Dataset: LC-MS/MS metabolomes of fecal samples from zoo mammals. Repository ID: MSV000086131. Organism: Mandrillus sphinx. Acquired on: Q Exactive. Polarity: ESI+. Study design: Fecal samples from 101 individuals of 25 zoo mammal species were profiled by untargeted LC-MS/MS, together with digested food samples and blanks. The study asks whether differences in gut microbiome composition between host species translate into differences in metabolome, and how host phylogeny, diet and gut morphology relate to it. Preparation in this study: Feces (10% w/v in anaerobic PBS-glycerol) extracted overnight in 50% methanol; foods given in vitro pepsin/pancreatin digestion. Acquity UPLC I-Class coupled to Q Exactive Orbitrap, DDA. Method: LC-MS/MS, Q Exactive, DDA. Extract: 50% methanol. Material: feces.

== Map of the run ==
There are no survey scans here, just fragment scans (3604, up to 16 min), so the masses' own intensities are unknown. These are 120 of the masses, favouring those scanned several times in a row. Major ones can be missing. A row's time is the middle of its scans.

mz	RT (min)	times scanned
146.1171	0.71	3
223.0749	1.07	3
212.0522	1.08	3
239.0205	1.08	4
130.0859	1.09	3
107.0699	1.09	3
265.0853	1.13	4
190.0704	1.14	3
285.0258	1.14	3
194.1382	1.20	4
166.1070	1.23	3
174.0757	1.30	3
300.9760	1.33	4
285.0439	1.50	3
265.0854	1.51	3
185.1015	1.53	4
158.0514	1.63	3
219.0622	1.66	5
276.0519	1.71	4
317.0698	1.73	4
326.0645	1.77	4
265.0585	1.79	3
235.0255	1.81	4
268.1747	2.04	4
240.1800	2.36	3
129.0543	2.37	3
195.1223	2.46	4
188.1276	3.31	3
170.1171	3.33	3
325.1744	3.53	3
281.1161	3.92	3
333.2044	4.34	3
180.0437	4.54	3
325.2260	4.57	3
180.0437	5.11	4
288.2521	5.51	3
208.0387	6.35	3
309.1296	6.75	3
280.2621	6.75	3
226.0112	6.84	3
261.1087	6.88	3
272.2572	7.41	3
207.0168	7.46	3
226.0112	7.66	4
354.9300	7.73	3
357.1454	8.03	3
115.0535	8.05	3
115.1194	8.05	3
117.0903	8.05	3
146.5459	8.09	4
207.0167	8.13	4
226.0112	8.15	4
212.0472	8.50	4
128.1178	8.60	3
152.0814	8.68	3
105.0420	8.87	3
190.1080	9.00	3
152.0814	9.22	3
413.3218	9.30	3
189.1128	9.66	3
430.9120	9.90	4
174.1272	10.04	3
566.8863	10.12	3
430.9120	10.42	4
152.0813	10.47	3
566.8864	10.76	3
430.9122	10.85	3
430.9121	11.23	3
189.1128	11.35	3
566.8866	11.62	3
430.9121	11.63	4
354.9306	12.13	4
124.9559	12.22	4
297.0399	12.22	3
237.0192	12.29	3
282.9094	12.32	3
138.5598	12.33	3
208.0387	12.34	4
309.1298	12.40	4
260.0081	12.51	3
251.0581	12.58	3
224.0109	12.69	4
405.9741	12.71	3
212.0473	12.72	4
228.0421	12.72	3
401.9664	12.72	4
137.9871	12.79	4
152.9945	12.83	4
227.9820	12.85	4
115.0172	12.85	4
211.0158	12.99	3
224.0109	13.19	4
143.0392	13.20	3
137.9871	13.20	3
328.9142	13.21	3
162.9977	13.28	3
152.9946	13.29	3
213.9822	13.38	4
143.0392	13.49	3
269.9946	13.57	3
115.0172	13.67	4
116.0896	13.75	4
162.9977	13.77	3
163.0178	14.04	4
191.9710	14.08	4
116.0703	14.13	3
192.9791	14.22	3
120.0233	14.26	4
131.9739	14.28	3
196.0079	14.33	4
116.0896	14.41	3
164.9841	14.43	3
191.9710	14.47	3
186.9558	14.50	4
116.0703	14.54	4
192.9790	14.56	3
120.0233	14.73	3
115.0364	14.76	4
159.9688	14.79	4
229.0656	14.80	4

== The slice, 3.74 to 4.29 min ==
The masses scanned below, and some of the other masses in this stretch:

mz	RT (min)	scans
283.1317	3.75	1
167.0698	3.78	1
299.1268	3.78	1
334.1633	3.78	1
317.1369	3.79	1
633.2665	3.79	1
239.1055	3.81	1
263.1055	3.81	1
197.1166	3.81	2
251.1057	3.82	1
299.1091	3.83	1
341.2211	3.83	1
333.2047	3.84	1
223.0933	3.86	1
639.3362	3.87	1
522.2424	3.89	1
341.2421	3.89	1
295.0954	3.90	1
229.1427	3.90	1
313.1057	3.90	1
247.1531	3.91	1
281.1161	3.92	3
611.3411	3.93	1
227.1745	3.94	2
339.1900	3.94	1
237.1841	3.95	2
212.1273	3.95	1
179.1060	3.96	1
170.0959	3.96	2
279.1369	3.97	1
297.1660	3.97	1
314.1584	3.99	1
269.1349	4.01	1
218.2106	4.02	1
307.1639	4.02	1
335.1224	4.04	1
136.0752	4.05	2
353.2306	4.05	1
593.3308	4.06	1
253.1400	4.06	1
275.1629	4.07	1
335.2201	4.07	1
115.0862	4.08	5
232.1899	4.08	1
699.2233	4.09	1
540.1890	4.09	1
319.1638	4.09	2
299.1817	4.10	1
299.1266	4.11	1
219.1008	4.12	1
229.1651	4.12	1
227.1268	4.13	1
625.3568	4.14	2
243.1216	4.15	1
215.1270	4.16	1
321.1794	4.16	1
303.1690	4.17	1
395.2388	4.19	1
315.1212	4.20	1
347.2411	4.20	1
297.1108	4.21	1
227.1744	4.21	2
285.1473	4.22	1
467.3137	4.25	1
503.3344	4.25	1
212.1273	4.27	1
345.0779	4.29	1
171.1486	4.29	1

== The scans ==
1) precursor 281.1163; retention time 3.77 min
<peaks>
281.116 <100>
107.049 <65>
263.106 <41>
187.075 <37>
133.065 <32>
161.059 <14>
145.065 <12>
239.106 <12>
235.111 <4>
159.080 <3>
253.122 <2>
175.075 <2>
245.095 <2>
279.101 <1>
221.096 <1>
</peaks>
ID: Ion formula C18H17O3+; adduct and structure open. Estimated probability 1.00.
Peaks: 107.049 = C7H7O+ | 133.065 = C9H9O+ | 145.065 = C10H9O+ | 159.080 = C11H11O+ | 161.059 = C10H9O2+ | 187.075 = C12H11O2+ (loss of C6H6O) | 235.111 = C17H15O+ (loss of CH2O2) | 239.106 = C16H15O2+ (loss of C2H2O) | 263.106 = C18H15O2+ (loss of H2O) | 281.116 = C18H17O3+ (precursor)

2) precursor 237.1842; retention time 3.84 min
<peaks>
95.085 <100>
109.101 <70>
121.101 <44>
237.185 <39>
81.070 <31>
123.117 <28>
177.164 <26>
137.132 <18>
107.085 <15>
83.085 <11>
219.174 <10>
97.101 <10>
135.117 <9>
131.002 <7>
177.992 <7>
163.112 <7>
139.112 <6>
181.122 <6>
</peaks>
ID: Likely formula C15H24O2 ([M+H]+, ion C15H25O2+). Estimated probability 0.87.
Peaks: 81.070 = C6H9+ | 83.085 = C6H11+ | 95.085 = C7H11+ | 97.101 = C7H13+ | 107.085 = C8H11+ | 109.101 = C8H13+ | 121.101 = C9H13+ | 123.117 = C9H15+ | 135.117 = C10H15+ | 137.132 = C10H17+ | 139.112 = C9H15O+ (loss of C6H10O) | 163.112 = C11H15O+ (loss of C4H10O) | 177.164 = C13H21+ (loss of C2H4O2) | 181.122 = C11H17O2+ (loss of C4H8) | 219.174 = C15H23O+ (loss of H2O) | 237.185 = C15H25O2+ (precursor)

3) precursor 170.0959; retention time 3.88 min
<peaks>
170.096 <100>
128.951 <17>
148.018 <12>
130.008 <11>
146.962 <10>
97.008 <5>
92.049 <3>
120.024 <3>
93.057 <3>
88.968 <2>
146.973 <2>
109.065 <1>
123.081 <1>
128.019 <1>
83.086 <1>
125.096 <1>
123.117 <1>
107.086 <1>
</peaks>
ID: Ion formula probably C12H12N+.

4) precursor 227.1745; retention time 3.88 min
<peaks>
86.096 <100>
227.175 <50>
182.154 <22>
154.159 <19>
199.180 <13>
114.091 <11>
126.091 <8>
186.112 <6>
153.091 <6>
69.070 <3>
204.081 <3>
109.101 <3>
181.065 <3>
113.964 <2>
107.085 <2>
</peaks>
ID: Likely formula C12H22N2O2 ([M+H]+, ion C12H23N2O2+). Estimated probability 0.96.
Possible structures for C12H22N2O2 [M+H]+ (probability): 0.51 Cyclo(L-leucyl-leucyl), CC(C)CC1NC(=O)C(CC(C)C)NC1=O | 0.04 Cyclo-(Leu-Ile), CCC(C)C1N=C(O)C(CC(C)C)N=C1O | 0.45 something else
Peaks: 86.096 = C5H12N+ | 114.091 = C6H12NO+ | 126.091 = C7H12NO+ | 153.091 = C9H13O2+ (loss of C3H10N2) | 154.159 = C10H20N+ (loss of C2H3NO2) | 182.154 = C11H20NO+ (loss of CH3NO) | 199.180 = C11H23N2O+ (loss of CO) | 227.175 = C12H23N2O2+ (precursor)

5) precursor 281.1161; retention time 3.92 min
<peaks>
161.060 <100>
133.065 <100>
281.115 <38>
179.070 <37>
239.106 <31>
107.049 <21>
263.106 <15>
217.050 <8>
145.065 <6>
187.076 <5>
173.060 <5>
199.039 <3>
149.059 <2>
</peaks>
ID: Ion formula C18H17O3+; adduct and structure open. Estimated probability 1.00.
Peaks: 107.049 = C7H7O+ | 133.065 = C9H9O+ | 145.065 = C10H9O+ | 161.060 = C10H9O2+ | 173.060 = C11H9O2+ | 179.070 = C10H11O3+ | 187.076 = C12H11O2+ (loss of C6H6O) | 239.106 = C16H15O2+ (loss of C2H2O) | 263.106 = C18H15O2+ (loss of H2O) | 281.115 = C18H17O3+ (precursor)

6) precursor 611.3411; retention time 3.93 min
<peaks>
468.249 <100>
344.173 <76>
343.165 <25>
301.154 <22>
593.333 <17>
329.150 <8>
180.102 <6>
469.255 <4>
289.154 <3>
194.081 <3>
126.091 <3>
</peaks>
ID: Likely formula C33H46N4O7 ([M+H]+, ion C33H47N4O7+). Estimated probability 0.95. Likely class: Tetrapyrroles and derivatives.
Peaks: 180.102 = C10H14NO2+ | 301.154 = C17H21N2O3+ | 329.150 = C18H21N2O4+ | 343.165 = C19H23N2O4+ | 344.173 = C19H24N2O4+• | 468.249 = C26H34N3O5+ | 593.333 = C33H45N4O6+ (loss of H2O)

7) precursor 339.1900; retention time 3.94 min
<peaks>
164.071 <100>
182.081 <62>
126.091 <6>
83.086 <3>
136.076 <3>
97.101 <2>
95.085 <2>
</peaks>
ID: Ion formula probably C17H27N2O5+. This ion alone may not settle the call. Estimated probability 0.68.
Peaks: 126.091 = C7H12NO+ | 164.071 = C9H10NO2+ | 182.081 = C9H12NO3+

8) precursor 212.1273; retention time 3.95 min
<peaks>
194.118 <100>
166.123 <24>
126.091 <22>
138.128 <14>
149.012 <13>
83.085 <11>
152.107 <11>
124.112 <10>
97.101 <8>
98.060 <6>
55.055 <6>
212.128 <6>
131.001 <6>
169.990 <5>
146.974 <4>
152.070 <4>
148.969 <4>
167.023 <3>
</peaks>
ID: Likely formula C11H17NO3 ([M+H]+, ion C11H18NO3+). Estimated probability 0.83.
Peaks: 55.055 = C4H7+ | 83.085 = C6H11+ | 97.101 = C7H13+ | 98.060 = C5H8NO+ | 124.112 = C8H14N+ (loss of C3H4O3) | 126.091 = C7H12NO+ (loss of C4H6O2) | 138.128 = C9H16N+ (loss of C2H2O3) | 152.070 = C8H10NO2+ (loss of C3H8O) | 152.107 = C9H14NO+ (loss of C2H4O2) | 166.123 = C10H16NO+ (loss of CH2O2) | 194.118 = C11H16NO2+ (loss of H2O) | 212.128 = C11H18NO3+ (precursor)

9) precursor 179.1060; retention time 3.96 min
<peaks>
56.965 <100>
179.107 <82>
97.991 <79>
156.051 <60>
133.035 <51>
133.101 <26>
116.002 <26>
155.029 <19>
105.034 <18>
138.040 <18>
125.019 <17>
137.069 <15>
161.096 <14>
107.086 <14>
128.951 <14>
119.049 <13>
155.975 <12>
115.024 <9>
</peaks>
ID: Likely formula C11H14O2 ([M+H]+, ion C11H15O2+). Some main peaks are unassigned, so the spectrum may be mixed.

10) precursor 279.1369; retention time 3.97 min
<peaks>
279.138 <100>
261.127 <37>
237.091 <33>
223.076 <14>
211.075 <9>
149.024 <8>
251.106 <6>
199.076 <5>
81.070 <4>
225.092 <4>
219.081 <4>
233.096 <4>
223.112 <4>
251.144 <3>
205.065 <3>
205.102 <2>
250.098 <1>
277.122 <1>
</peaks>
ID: Ion formula C19H19O2+; adduct and structure open. Estimated probability 1.00.
Peaks: 81.070 = C6H9+ | 199.076 = C13H11O2+ (loss of C6H8) | 205.065 = C15H9O+ (loss of C4H10O) | 205.102 = C16H13+ (loss of C3H6O2) | 211.075 = C14H11O2+ (loss of C5H8) | 219.081 = C16H11O+ (loss of C3H8O) | 223.076 = C15H11O2+ (loss of C4H8) | 223.112 = C16H15O+ (loss of C3H4O) | 225.092 = C15H13O2+ (loss of C4H6) | 233.096 = C17H13O+ (loss of C2H6O) | 237.091 = C16H13O2+ (loss of C3H6) | 251.106 = C17H15O2+ (loss of C2H4) | 251.144 = C18H19O+ (loss of CO) | 261.127 = C19H17O+ (loss of H2O) | 279.138 = C19H19O2+ (precursor)

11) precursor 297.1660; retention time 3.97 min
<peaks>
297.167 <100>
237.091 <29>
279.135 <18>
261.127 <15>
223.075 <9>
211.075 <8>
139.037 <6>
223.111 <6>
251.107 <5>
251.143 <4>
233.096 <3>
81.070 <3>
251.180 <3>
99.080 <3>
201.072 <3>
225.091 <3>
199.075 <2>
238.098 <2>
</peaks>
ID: Ion formula probably C14H26NaO5+. This scan alone may not settle the call.

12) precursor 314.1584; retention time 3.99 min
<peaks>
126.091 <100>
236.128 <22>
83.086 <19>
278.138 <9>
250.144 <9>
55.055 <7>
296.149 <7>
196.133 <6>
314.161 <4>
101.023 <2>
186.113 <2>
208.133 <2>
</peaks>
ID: Ion formula C15H24NO6+; adduct and structure open. Estimated probability 0.97. Likely class: Carboxylic acids and derivatives.
Peaks: 55.055 = C4H7+ | 83.086 = C6H11+ | 126.091 = C7H12NO+ | 196.133 = C11H18NO2+ | 236.128 = C13H18NO3+ (loss of C2H6O3) | 250.144 = C14H20NO3+ (loss of CH2O2 + H2O) | 278.138 = C15H20NO4+ (loss of 2 H2O) | 296.149 = C15H22NO5+ (loss of H2O) | 314.161 = C15H24NO6+ (precursor)

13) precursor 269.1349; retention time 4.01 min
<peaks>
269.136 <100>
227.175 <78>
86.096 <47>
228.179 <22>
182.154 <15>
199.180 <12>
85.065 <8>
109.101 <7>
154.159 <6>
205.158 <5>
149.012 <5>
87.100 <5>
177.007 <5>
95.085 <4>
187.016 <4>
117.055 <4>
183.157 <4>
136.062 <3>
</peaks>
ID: Low-mass fragments fit 109.101 C8H13+, 95.085 C7H11+, 85.065 C5H9O+.

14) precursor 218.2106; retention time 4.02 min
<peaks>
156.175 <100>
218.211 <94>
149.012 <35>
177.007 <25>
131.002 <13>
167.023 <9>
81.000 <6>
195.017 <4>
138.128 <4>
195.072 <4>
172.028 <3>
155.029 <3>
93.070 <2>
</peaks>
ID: Likely formula C12H27NO2 ([M+H]+, ion C12H28NO2+). Estimated probability 0.98. Likely class: Organonitrogen compounds.
Possible structures for C12H27NO2 [M+H]+ (probability): 0.29 2-[2-(octylamino)ethoxy]ethanol, CCCCCCCCNCCOCCO | 0.71 something else
Peaks: 138.128 = C9H16N+ | 156.175 = C10H22N+ (loss of C2H6O2) | 218.211 = C12H28NO2+ (precursor)

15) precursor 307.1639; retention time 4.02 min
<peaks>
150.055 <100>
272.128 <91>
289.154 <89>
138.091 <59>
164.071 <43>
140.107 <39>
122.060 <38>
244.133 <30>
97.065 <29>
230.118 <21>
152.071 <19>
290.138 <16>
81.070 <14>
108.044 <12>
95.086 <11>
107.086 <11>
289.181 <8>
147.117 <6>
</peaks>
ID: Ion formula C16H23N2O4+; adduct and structure open. Estimated probability 0.98.
Peaks: 81.070 = C6H9+ | 95.086 = C7H11+ | 97.065 = C6H9O+ | 107.086 = C8H11+ | 108.044 = C6H6NO+ | 122.060 = C7H8NO+ | 138.091 = C8H12NO+ | 140.107 = C8H14NO+ | 147.117 = C11H15+ | 150.055 = C8H8NO2+ | 152.071 = C8H10NO2+ | 164.071 = C9H10NO2+ | 230.118 = C14H16NO2+ (loss of C2H7NO2) | 244.133 = C15H18NO2+ (loss of CH5NO2) | 272.128 = C16H18NO3+ (loss of H2O + NH3) | 289.154 = C16H21N2O3+ (loss of H2O) | 290.138 = C16H20NO4+ (loss of NH3)

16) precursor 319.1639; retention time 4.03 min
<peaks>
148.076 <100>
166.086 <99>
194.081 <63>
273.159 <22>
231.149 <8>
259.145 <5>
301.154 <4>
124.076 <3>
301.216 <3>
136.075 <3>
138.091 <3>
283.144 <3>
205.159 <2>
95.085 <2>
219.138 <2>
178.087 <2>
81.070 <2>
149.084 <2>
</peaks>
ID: Likely formula C17H22N2O4 ([M+H]+, ion C17H23N2O4+). Estimated probability 0.94.
Peaks: 148.076 = C9H10NO+ | 166.086 = C9H12NO2+ | 194.081 = C10H12NO3+ | 231.149 = C14H19N2O+ (loss of C3H4O3) | 273.159 = C16H21N2O2+ (loss of CH2O2)

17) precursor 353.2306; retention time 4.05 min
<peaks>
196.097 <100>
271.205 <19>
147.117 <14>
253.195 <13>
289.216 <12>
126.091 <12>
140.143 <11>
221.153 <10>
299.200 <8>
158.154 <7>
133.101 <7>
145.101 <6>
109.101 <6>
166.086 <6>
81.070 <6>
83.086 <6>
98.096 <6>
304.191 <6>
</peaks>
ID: Likely formula C20H32O5 ([M+H]+, ion C20H33O5+). Some main peaks are unassigned, so the spectrum may be mixed.

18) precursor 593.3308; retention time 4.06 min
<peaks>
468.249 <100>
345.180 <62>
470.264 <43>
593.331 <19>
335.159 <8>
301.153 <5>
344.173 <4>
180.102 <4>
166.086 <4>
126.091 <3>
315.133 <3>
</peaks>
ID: Tentatively Urobilinogen, CCC1=C(C)C(Cc2[nH]c(Cc3[nH]c(CC4NC(=O)C(C)=C4CC)c(C)c3CCC(=O)O)c(CCC(=O)O)c2C)NC1=O (C33H44N4O6, [M+H]+). Estimated probability 0.57. Likely class: Tetrapyrroles and derivatives.
Possible structures for C33H44N4O6 [M+H]+ (probability): 0.57 Urobilinogen, CCC1=C(C)C(Cc2[nH]c(Cc3[nH]c(CC4NC(=O)C(C)=C4CC)c(C)c3CCC(=O)O)c(CCC(=O)O)c2C)NC1=O | 0.04 CCC=C(C)C(Cc1[nH]c(C=C2N=C(CC3NC(=O)C(C)=C3CC)C(C)=C2CCC(=O)O)c(CCC(=O)O)c1C)NC=O | 0.04 CCC1=C(C)C(Cc2[nH]c(Cc3[nH]c(CC4NC(=O)C(CC)=C4C)c(C)c3CCC(=O)O)c(CCC(=O)O)c2C)NC1=O | 0.35 something else
Peaks: 335.159 = C17H23N2O5+ | 345.180 = C19H25N2O4+ | 468.249 = C26H34N3O5+ | 470.264 = C26H36N3O5+ | 593.331 = C33H45N4O6+ (precursor)

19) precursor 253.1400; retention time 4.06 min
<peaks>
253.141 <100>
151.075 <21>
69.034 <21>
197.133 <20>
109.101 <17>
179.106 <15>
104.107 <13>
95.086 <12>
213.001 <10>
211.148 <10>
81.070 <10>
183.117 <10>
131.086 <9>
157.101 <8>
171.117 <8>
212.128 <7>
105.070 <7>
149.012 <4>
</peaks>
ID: Ion formula probably C12H22NaO4+. Estimated probability 0.66.
Possible structures for C12H22O4 [M+Na]+ (probability): 0.26 Dodecanedioic acid, O=C(O)CCCCCCCCCCC(=O)O | 0.06 11-methoxy-11-oxoundecanoic acid, COC(=O)CCCCCCCCCC(=O)O | 0.68 something else
Peaks: 69.034 = C4H5O+ | 81.070 = C6H9+ | 95.086 = C7H11+ | 105.070 = C8H9+ | 109.101 = C8H13+ | 131.086 = C10H11+ | 151.075 = C9H11O2+ | 157.101 = C12H13+ | 179.106 = C11H15O2+ | 253.141 = C12H22NaO4+ (precursor)

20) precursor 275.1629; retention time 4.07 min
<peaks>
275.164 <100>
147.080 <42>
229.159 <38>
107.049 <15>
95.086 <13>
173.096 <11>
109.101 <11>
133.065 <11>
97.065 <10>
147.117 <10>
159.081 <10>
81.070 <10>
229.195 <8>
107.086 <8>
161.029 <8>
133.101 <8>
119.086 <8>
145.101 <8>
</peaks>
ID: Tentatively Podocarpic acid, CC1(C(=O)O)CCCC2(C)c3cc(O)ccc3CCC12 (C17H22O3, [M+H]+). Estimated probability 0.53.
Possible structures for C17H22O3 [M+H]+ (probability): 0.53 Podocarpic acid, CC1(C(=O)O)CCCC2(C)c3cc(O)ccc3CCC12 | 0.16 13-Hydroxy-8,11,13-podocarpatrien-18-oic acid, CC1(C(=O)O)CCCC2(C)c3ccc(O)cc3CCC12 | 0.31 something else
Peaks: 81.070 = C6H9+ | 95.086 = C7H11+ | 97.065 = C6H9O+ | 107.049 = C7H7O+ | 107.086 = C8H11+ | 109.101 = C8H13+ | 119.086 = C9H11+ | 133.065 = C9H9O+ | 133.101 = C10H13+ | 145.101 = C11H13+ | 147.080 = C10H11O+ | 147.117 = C11H15+ | 159.081 = C11H11O+ | 173.096 = C12H13O+ | 229.159 = C16H21O+ (loss of CH2O2) | 275.164 = C17H23O3+ (precursor)

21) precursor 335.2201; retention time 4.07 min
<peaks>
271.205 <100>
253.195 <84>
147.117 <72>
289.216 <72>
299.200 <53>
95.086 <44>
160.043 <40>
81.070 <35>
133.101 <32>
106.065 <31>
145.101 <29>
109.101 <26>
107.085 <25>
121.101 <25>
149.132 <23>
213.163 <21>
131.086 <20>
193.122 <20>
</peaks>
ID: Ion formula C20H31O4+; adduct and structure open. Estimated probability 1.00.
Peaks: 81.070 = C6H9+ | 95.086 = C7H11+ | 107.085 = C8H11+ | 109.101 = C8H13+ | 121.101 = C9H13+ | 131.086 = C10H11+ | 133.101 = C10H13+ | 145.101 = C11H13+ | 147.117 = C11H15+ | 149.132 = C11H17+ | 193.122 = C12H17O2+ | 213.163 = C16H21+ | 253.195 = C19H25+ | 271.205 = C19H27O+ (loss of CH2O2 + H2O) | 289.216 = C19H29O2+ (loss of CH2O2) | 299.200 = C20H27O2+ (loss of 2 H2O)

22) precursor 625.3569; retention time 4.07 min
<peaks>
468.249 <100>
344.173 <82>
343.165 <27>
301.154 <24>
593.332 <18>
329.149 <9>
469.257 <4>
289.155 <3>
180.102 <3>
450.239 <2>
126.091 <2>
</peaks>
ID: Likely formula C34H48N4O7 ([M+H]+, ion C34H49N4O7+). Estimated probability 0.98. Likely class: Tetrapyrroles and derivatives.
Peaks: 301.154 = C17H21N2O3+ | 329.149 = C18H21N2O4+ | 343.165 = C19H23N2O4+ | 344.173 = C19H24N2O4+• | 468.249 = C26H34N3O5+ | 593.332 = C33H45N4O6+ (loss of CH4O)

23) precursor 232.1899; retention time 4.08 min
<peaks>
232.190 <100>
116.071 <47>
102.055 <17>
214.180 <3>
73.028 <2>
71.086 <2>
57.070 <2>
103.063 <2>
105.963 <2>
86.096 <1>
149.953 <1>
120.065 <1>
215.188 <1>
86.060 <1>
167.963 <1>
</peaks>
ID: Ion formula C12H26NO3+; adduct and structure open. Estimated probability 0.99.
Peaks: 71.086 = C5H11+ | 73.028 = C3H5O2+ | 102.055 = C4H8NO2+ | 116.071 = C5H10NO2+ | 214.180 = C12H24NO2+ (loss of H2O) | 232.190 = C12H26NO3+ (precursor)

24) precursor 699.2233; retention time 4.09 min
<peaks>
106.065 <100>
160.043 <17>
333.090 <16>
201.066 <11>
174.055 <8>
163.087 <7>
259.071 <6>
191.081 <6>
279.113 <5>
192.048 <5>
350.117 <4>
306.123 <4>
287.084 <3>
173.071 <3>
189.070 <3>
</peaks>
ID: Ion formula C32H39N6O8S2+; adduct and structure open. Estimated probability 0.99.
Peaks: 106.065 = C7H8N+ | 160.043 = C6H10NO2S+ | 163.087 = C9H11N2O+ | 174.055 = C10H8NO2+ | 191.081 = C10H11N2O2+ | 192.048 = C10H10NOS+

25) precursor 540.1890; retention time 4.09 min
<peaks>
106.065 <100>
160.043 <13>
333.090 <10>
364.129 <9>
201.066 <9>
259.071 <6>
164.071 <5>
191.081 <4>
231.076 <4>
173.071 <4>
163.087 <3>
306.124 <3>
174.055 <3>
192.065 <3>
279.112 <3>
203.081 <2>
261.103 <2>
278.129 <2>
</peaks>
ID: Likely formula C26H29N5O6S ([M+H]+, ion C26H30N5O6S+). Estimated probability 0.97.
Peaks: 106.065 = C7H8N+ | 160.043 = C6H10NO2S+ | 164.071 = C9H10NO2+

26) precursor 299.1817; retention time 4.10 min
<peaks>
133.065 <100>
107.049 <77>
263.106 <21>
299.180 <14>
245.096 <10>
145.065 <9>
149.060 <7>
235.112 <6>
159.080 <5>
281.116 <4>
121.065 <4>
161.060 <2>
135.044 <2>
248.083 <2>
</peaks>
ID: Likely formula C14H28O5 ([M+Na]+, ion C14H28NaO5+). This ion alone may not settle the call. Estimated probability 0.83.
Peaks: 107.049 = C7H7O+ | 133.065 = C9H9O+ | 299.180 = C14H28NaO5+ (precursor)

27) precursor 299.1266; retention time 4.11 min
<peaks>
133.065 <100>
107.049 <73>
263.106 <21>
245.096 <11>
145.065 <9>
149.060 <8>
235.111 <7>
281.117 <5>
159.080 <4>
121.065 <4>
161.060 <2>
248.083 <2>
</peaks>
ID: Level 2: Enterolactone | C18H18O4 | [M+H]+ | O=C1OCC(Cc2cccc(O)c2)C1Cc1cccc(O)c1. Belongs to Lignans, neolignans and related compounds > Furanoid lignans.
Peaks: 107.049 = C7H7O+ | 121.065 = C8H9O+ | 133.065 = C9H9O+ | 145.065 = C10H9O+ | 149.060 = C9H9O2+ | 159.080 = C11H11O+ | 161.060 = C10H9O2+ | 235.111 = C17H15O+ (loss of CH2O2 + H2O) | 245.096 = C18H13O+ (loss of 3 H2O) | 263.106 = C18H15O2+ (loss of 2 H2O) | 281.117 = C18H17O3+ (loss of H2O)

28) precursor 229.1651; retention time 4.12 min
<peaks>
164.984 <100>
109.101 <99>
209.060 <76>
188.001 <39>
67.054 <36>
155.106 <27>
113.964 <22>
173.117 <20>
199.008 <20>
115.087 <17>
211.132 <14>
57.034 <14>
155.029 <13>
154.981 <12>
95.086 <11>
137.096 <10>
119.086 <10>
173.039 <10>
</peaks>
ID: Ion formula C10H21N4O2+; adduct and structure open. This scan alone may not settle the call.

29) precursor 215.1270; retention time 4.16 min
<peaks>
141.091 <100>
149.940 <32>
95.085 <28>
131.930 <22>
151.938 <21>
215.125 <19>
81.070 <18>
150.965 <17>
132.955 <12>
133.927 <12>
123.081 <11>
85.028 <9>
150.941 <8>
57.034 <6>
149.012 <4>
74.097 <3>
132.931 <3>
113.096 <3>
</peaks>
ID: Likely formula C11H18O4 ([M+H]+, ion C11H19O4+). Estimated probability 0.74.
Peaks: 57.034 = C3H5O+ | 81.070 = C6H9+ | 85.028 = C4H5O2+ | 95.085 = C7H11+ | 123.081 = C8H11O+ (loss of C3H8O3) | 141.091 = C8H13O2+ (loss of C3H6O2) | 215.125 = C11H19O4+ (precursor)

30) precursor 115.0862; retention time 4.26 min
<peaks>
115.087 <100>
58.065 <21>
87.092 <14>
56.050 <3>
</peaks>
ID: Tentatively 1,3-Dimethyl-2-imidazolidinone, CN1CCN(C)C1=O (C5H10N2O, [M+H]+). Estimated probability 0.68.
Possible structures for C5H10N2O [M+H]+ (probability): 0.68 1,3-Dimethyl-2-imidazolidinone, CN1CCN(C)C1=O | 0.07 1-methylpiperazin-2-one, CN1CCNCC1=O | 0.25 something else
Peaks: 56.050 = C3H6N+ (loss of C2H5NO) | 58.065 = C3H8N+ (loss of C2H3NO) | 87.092 = C4H11N2+ (loss of CO) | 115.087 = C5H11N2O+ (precursor)

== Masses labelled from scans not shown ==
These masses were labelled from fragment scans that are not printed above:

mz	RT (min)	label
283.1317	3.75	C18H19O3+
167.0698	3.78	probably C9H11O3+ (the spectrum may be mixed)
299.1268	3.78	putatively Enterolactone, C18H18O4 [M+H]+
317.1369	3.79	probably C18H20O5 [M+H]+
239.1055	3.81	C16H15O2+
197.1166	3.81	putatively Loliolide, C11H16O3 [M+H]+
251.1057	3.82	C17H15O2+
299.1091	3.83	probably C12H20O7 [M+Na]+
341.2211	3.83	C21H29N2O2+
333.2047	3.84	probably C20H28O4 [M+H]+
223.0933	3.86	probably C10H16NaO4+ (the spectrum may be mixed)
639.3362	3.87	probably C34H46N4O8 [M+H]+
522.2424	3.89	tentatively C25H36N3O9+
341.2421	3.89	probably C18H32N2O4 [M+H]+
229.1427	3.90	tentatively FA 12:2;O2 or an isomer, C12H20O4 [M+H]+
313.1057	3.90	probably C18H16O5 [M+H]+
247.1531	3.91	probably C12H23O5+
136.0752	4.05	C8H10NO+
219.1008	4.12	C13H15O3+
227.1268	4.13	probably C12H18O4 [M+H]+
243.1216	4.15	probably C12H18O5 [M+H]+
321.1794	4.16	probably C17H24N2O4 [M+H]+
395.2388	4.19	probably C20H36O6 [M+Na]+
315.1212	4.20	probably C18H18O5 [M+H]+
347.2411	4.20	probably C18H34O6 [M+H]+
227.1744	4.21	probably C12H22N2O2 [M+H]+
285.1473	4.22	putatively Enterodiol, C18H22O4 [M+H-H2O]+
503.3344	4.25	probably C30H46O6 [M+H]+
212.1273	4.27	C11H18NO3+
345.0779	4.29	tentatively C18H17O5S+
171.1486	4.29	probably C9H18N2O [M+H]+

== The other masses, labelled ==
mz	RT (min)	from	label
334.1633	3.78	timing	probably [M+NH4]+ of the molecule that gives 317.1369 (C18H20O5)
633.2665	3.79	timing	probably [2M+H]+ of the molecule that gives 317.1369 (C18H20O5)
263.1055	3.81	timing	probably [M+H-2H2O]+ of the molecule that gives 299.1268 (putatively Enterolactone)
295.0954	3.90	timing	probably [M+H-H2O]+ of the molecule that gives 313.1057 (C18H16O5)
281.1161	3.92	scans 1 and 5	C18H17O3+
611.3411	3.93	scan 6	probably C33H46N4O7 [M+H]+
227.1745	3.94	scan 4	probably C12H22N2O2 [M+H]+
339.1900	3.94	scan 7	tentatively C17H27N2O5+
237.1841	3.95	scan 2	probably C15H24O2 [M+H]+
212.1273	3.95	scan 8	probably C11H17NO3 [M+H]+
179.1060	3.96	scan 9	probably C11H14O2 [M+H]+ (the spectrum may be mixed)
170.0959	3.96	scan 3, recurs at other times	tentatively C12H12N+ (perhaps background, or a peak's tail)
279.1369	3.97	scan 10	C19H19O2+
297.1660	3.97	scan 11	tentatively C14H26NaO5+
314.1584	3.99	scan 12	C15H24NO6+
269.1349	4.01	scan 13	not assigned
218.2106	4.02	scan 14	probably C12H27NO2 [M+H]+
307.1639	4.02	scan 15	C16H23N2O4+
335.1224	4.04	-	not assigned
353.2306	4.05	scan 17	probably C20H32O5 [M+H]+ (the spectrum may be mixed)
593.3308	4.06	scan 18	tentatively Urobilinogen, C33H44N4O6 [M+H]+
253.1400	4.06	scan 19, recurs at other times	tentatively C12H22NaO4+ (perhaps background, or a peak's tail)
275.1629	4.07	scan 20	tentatively Podocarpic acid, C17H22O3 [M+H]+
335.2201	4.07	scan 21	C20H31O4+
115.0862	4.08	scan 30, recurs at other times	tentatively 1,3-Dimethyl-2-imidazolidinone, C5H10N2O [M+H]+ (perhaps background, or a peak's tail)
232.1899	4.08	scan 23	C12H26NO3+
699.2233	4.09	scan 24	C32H39N6O8S2+
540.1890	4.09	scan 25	probably C26H29N5O6S [M+H]+
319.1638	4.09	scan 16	probably C17H22N2O4 [M+H]+
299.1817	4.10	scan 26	probably C14H28O5 [M+Na]+
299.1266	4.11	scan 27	putatively Enterolactone, C18H18O4 [M+H]+
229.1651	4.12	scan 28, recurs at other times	probably C10H21N4O2+ (perhaps background, or a peak's tail)
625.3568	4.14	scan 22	probably C34H48N4O7 [M+H]+
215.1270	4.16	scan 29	probably C11H18O4 [M+H]+
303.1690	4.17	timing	probably [M+H-H2O]+ of the molecule that gives 321.1794 (C17H24N2O4)
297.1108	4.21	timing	probably [M+H-H2O]+ of the molecule that gives 315.1212 (C18H18O5)
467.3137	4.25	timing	probably [M+H-2H2O]+ of the molecule that gives 503.3344 (C30H46O6)

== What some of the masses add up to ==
- At 3.78 min, 2 masses probably come from one molecule, putatively Enterolactone (C18H18O4): 299.1268 [M+H]+ and 263.1055 [M+H-2H2O]+.
- At 3.79 min, 3 masses probably come from one molecule, C18H20O5: 317.1369 [M+H]+, 334.1633 [M+NH4]+ and 633.2665 [2M+H]+.
- At 3.90 min, 2 masses probably come from one molecule, C18H16O5: 313.1057 [M+H]+ and 295.0954 [M+H-H2O]+.
- At 4.16 min, 2 masses probably come from one molecule, C17H24N2O4: 321.1794 [M+H]+ and 303.1690 [M+H-H2O]+.
- At 4.20 min, 2 masses probably come from one molecule, C18H18O5: 315.1212 [M+H]+ and 297.1108 [M+H-H2O]+.
- At 4.25 min, 2 masses probably come from one molecule, C30H46O6: 503.3344 [M+H]+ and 467.3137 [M+H-2H2O]+.